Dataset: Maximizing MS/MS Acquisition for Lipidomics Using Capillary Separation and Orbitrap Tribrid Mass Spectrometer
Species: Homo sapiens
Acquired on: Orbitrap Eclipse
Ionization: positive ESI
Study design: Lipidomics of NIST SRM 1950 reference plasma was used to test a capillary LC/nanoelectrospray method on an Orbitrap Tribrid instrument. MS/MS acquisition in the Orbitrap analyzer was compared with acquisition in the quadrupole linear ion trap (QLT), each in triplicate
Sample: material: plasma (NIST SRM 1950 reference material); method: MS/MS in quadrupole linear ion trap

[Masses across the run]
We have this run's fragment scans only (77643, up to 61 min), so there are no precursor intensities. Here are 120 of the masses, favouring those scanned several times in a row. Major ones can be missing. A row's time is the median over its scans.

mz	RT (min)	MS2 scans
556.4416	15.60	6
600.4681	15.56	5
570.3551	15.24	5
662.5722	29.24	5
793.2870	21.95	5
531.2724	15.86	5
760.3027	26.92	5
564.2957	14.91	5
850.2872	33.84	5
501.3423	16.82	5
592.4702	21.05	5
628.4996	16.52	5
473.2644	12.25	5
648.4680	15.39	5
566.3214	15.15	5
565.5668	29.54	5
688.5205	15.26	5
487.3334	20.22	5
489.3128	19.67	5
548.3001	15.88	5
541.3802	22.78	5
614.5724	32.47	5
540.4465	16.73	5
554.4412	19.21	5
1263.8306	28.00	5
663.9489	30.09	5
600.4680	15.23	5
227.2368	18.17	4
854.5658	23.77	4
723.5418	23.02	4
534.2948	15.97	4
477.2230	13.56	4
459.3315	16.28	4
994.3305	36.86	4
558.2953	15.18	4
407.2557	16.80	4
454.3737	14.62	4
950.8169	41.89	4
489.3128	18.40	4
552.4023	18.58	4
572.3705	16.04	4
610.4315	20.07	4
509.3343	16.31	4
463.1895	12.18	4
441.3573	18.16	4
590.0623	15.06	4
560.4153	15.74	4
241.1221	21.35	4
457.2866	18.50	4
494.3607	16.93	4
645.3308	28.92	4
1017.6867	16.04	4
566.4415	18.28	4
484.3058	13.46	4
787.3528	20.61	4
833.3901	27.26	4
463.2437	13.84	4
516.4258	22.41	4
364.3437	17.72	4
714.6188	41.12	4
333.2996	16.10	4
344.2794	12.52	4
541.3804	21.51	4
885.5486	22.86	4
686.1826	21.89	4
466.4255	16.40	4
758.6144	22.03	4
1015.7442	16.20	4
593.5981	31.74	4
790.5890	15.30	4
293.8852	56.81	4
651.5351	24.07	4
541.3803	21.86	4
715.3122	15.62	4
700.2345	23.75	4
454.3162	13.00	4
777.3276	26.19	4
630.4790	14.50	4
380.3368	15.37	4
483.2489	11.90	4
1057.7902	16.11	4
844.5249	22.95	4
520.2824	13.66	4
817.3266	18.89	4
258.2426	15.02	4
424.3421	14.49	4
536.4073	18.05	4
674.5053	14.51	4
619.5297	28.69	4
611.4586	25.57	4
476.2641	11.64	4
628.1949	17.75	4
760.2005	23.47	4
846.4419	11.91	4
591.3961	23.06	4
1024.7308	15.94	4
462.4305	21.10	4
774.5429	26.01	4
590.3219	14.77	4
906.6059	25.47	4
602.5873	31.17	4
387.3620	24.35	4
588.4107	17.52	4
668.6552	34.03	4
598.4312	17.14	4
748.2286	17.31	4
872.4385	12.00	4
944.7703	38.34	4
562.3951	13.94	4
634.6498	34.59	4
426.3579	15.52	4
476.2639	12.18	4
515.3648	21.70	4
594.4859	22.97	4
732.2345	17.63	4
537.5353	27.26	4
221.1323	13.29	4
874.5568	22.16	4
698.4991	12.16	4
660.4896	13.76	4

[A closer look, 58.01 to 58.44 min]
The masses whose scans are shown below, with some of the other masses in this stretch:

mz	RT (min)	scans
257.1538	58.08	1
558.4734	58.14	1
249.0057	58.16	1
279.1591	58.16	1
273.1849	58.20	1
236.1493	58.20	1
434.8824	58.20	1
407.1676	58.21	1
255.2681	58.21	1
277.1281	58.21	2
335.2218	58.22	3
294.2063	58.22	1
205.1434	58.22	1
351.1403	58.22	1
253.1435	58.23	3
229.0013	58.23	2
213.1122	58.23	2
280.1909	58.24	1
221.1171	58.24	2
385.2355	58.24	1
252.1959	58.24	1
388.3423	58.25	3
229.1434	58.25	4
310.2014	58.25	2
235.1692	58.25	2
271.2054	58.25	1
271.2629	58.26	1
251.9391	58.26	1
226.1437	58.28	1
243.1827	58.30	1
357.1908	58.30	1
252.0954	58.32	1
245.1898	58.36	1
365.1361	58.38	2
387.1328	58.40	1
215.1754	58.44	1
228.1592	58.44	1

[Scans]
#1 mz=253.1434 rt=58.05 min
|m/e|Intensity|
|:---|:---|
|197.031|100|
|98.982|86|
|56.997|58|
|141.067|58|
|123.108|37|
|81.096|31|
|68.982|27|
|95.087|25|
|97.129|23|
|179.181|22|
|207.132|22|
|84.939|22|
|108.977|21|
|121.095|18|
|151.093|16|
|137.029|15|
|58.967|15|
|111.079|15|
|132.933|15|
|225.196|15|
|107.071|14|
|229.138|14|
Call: Unknown.

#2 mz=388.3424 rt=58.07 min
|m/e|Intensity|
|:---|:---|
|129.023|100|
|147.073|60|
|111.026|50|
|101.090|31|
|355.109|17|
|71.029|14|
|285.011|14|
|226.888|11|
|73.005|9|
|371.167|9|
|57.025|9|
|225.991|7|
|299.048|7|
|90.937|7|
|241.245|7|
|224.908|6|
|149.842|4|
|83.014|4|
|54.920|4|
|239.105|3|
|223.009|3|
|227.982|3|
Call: Best ion formula, uncertain: C22H46NO4+. A better scan would help confirm this. Much of the strong signal is not assigned to this ion.

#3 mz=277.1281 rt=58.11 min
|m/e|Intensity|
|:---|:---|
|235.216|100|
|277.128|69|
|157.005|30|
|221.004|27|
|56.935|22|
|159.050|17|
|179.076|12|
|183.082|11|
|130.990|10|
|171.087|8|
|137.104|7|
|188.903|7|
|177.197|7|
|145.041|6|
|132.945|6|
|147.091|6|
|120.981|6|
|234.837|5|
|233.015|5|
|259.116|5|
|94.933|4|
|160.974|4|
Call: No confident match or formula.

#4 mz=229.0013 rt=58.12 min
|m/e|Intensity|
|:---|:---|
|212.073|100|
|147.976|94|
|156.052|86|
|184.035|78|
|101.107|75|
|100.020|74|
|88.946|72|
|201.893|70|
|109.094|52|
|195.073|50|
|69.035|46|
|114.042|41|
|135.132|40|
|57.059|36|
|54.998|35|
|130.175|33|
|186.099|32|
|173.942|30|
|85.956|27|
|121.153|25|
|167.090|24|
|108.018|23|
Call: No confident match or formula.

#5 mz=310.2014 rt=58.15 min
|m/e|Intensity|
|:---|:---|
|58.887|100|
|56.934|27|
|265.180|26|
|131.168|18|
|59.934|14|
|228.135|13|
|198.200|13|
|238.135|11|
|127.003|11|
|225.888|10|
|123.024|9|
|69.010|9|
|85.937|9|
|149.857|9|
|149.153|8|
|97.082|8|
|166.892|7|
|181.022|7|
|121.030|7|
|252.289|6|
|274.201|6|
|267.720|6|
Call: Best ion formula, uncertain: C17H28NO4+. Much of the strong signal is not assigned to this ion.

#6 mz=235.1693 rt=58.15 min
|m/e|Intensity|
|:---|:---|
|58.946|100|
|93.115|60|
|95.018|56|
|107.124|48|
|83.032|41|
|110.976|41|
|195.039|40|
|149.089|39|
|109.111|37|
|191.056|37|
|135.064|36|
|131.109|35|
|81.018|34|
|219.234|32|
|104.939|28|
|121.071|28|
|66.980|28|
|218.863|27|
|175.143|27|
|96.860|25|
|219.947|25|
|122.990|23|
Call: Best ion formula, uncertain: C15H23O2+. Much of the strong signal is not assigned to this ion.

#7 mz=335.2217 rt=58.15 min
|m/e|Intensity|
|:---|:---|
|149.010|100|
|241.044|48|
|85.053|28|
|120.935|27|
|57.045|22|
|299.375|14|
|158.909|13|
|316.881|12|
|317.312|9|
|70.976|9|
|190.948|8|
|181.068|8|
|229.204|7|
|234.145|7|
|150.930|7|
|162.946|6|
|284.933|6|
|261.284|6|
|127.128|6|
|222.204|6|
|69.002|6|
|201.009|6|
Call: Best ion formula, uncertain: C20H31O4+. A better scan would help confirm this.

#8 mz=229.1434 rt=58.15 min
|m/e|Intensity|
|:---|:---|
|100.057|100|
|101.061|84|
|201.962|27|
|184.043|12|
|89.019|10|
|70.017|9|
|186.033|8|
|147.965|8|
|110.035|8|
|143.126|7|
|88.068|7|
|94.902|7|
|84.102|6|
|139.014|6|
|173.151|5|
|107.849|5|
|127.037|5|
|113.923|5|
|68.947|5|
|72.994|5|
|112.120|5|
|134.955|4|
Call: Best ion formula, uncertain: C12H21O4+. This ion alone may not settle the call. Much of the strong signal is not assigned to this ion.

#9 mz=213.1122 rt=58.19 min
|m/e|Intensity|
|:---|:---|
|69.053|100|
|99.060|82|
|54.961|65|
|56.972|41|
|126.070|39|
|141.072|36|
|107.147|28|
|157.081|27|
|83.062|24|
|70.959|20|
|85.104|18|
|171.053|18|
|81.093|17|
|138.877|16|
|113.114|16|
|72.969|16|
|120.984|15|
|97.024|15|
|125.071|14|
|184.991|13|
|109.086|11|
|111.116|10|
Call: No annotation.

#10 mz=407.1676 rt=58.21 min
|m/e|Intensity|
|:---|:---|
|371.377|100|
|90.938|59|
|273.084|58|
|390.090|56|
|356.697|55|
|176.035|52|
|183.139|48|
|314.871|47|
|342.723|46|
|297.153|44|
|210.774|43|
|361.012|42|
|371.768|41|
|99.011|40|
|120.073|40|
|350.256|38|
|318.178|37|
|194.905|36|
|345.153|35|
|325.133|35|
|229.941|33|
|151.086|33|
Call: Best ion formula, uncertain: C19H28NaO8+.

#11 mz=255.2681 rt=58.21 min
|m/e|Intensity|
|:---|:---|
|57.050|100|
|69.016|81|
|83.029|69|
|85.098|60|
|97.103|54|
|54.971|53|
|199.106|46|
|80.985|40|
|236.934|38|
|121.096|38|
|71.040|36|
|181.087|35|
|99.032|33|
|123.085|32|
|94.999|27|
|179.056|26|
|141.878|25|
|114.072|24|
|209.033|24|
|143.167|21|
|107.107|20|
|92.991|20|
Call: Unassigned.

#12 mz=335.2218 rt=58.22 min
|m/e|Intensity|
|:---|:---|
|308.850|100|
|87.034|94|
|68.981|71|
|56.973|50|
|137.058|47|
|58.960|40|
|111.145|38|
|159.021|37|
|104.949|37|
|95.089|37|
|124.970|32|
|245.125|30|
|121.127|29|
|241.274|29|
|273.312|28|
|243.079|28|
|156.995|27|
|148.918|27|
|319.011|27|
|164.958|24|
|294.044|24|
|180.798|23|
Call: Best ion formula, uncertain: C20H31O4+. Much of the strong signal is not assigned to this ion.

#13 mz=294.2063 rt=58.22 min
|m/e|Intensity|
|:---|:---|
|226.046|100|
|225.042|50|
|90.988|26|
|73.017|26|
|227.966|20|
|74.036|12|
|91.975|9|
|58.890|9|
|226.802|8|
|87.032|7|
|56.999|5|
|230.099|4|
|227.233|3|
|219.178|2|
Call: Best ion formula, uncertain: C17H28NO3+. Much of the strong signal is not assigned to this ion.

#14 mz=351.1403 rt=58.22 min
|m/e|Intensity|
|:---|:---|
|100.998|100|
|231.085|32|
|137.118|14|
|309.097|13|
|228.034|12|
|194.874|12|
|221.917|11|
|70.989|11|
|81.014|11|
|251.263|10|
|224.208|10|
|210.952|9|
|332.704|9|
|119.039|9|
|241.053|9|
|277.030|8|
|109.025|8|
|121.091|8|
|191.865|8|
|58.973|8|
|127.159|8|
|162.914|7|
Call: Unassigned.

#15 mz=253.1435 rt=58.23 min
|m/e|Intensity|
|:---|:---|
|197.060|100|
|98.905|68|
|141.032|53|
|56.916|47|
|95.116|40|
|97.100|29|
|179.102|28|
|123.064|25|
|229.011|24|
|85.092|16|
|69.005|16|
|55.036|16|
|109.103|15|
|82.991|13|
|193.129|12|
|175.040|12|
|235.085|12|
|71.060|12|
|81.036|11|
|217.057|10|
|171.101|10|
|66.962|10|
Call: No confident match or formula.

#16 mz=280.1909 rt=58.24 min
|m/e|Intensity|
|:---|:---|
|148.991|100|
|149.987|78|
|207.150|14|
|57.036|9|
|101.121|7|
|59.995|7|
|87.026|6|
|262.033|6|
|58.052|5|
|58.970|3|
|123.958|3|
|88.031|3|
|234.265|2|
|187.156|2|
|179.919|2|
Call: Best ion formula, uncertain: C16H26NO3+. Much of the strong signal is not assigned to this ion.

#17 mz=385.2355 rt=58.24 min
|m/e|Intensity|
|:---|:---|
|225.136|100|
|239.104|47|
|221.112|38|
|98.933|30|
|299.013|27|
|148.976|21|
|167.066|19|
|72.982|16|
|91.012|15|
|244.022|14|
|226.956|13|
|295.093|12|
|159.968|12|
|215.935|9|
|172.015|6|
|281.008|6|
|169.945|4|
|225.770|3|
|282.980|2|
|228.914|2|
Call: Ion formula C22H34NaO4+; adduct and structure open. This ion alone may not settle the call. Much of the strong signal is not assigned to this ion.

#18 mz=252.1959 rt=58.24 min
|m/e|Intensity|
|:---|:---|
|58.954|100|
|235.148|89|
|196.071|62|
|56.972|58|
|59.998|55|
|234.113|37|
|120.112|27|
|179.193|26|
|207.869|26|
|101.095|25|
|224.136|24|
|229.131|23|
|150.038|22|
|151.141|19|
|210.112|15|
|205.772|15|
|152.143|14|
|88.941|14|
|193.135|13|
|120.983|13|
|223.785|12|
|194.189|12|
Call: Best ion formula, uncertain: C15H26NO2+.

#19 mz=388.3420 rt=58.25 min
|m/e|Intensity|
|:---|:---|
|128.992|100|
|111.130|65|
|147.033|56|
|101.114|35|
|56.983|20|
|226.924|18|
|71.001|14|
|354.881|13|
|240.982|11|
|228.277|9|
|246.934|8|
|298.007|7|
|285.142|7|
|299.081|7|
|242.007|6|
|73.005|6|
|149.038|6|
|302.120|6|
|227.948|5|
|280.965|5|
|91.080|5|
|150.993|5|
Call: Best ion formula, uncertain: C22H46NO4+. A better scan would help confirm this. Much of the strong signal is not assigned to this ion.

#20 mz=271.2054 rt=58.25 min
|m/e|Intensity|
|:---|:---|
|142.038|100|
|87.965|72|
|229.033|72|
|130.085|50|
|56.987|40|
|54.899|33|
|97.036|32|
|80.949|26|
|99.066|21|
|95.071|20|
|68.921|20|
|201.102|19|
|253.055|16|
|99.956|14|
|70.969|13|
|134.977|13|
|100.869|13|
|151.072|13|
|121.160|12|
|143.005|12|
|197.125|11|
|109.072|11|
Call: Unknown.

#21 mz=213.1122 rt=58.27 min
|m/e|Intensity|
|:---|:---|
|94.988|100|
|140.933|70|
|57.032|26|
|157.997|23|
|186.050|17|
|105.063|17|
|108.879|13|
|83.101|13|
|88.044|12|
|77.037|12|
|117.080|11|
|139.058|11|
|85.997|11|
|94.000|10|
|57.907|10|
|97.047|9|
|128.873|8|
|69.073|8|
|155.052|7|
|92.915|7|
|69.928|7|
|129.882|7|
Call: Best ion formula, uncertain: C11H17O4+. This ion alone may not settle the call. Much of the strong signal is not assigned to this ion.

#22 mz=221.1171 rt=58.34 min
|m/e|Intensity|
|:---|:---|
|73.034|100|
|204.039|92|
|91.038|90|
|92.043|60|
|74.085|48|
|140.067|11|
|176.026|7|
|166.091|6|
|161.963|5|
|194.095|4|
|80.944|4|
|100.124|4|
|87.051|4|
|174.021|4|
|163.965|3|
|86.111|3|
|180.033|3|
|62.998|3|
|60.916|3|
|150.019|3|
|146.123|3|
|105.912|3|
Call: Best ion formula, uncertain: C13H17O3+. Much of the strong signal is not assigned to this ion.

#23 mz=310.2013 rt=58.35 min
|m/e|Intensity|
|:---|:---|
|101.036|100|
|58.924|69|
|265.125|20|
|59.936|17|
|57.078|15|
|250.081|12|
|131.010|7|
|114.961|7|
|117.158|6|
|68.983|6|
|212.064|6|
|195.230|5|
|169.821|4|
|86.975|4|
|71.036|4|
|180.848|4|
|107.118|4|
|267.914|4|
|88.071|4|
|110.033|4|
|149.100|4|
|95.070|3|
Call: Best ion formula, uncertain: C17H28NO4+. Much of the strong signal is not assigned to this ion.

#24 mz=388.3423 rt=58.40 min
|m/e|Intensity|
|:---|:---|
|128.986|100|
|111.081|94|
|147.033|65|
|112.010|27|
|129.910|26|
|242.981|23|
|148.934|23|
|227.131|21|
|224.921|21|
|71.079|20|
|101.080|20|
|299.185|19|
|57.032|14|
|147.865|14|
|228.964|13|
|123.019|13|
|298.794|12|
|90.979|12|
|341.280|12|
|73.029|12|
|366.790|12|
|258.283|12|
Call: Best ion formula, uncertain: C22H46NO4+. Much of the strong signal is not assigned to this ion.

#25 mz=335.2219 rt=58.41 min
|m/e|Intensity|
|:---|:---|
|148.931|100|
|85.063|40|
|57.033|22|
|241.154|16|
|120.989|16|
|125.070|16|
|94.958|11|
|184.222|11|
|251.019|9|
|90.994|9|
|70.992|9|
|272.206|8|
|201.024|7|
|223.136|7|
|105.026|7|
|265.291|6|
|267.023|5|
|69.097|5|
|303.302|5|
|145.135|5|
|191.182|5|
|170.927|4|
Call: Best ion formula, uncertain: C20H31O4+.

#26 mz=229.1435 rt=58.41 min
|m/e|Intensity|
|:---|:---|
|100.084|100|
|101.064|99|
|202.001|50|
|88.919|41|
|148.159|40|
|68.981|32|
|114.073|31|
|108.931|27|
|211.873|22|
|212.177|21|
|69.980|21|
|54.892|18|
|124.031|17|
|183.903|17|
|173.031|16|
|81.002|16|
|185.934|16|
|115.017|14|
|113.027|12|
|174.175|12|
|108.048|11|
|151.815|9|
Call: Unknown.

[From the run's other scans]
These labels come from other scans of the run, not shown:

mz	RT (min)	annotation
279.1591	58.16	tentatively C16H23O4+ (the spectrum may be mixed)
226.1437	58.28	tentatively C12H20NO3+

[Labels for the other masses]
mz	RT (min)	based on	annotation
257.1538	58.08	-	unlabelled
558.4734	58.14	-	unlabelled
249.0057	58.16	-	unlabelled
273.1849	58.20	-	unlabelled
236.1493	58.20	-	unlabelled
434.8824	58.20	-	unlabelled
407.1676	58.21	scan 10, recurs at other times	tentatively C19H28NaO8+ (perhaps background, or a peak's tail)
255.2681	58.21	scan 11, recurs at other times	unlabelled (perhaps background, or a peak's tail)
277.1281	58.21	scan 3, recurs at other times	unlabelled (perhaps background, or a peak's tail)
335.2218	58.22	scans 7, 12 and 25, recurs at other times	tentatively C20H31O4+ (perhaps background, or a peak's tail)
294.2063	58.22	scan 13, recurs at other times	tentatively C17H28NO3+ (the spectrum may be mixed) (perhaps background, or a peak's tail)
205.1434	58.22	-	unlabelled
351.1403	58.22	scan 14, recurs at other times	unlabelled (perhaps background, or a peak's tail)
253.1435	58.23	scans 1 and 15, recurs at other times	unlabelled (perhaps background, or a peak's tail)
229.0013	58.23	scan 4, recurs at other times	unlabelled (perhaps background, or a peak's tail)
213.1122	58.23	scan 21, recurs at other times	tentatively C11H17O4+ (the spectrum may be mixed) (perhaps background, or a peak's tail)
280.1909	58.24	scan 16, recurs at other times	tentatively C16H26NO3+ (the spectrum may be mixed) (perhaps background, or a peak's tail)
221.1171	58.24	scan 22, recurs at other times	tentatively C13H17O3+ (the spectrum may be mixed) (perhaps background, or a peak's tail)
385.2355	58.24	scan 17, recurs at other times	probably C22H34NaO4+ (the spectrum may be mixed) (perhaps background, or a peak's tail)
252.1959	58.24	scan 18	tentatively C15H26NO2+
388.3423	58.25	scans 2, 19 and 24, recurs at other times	tentatively C22H46NO4+ (the spectrum may be mixed) (perhaps background, or a peak's tail)
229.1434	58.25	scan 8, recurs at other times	tentatively C12H21O4+ (the spectrum may be mixed) (perhaps background, or a peak's tail)
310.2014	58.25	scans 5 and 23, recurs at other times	tentatively C17H28NO4+ (the spectrum may be mixed) (perhaps background, or a peak's tail)
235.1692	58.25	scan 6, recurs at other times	tentatively C15H23O2+ (the spectrum may be mixed) (perhaps background, or a peak's tail)
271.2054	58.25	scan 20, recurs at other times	unlabelled (perhaps background, or a peak's tail)
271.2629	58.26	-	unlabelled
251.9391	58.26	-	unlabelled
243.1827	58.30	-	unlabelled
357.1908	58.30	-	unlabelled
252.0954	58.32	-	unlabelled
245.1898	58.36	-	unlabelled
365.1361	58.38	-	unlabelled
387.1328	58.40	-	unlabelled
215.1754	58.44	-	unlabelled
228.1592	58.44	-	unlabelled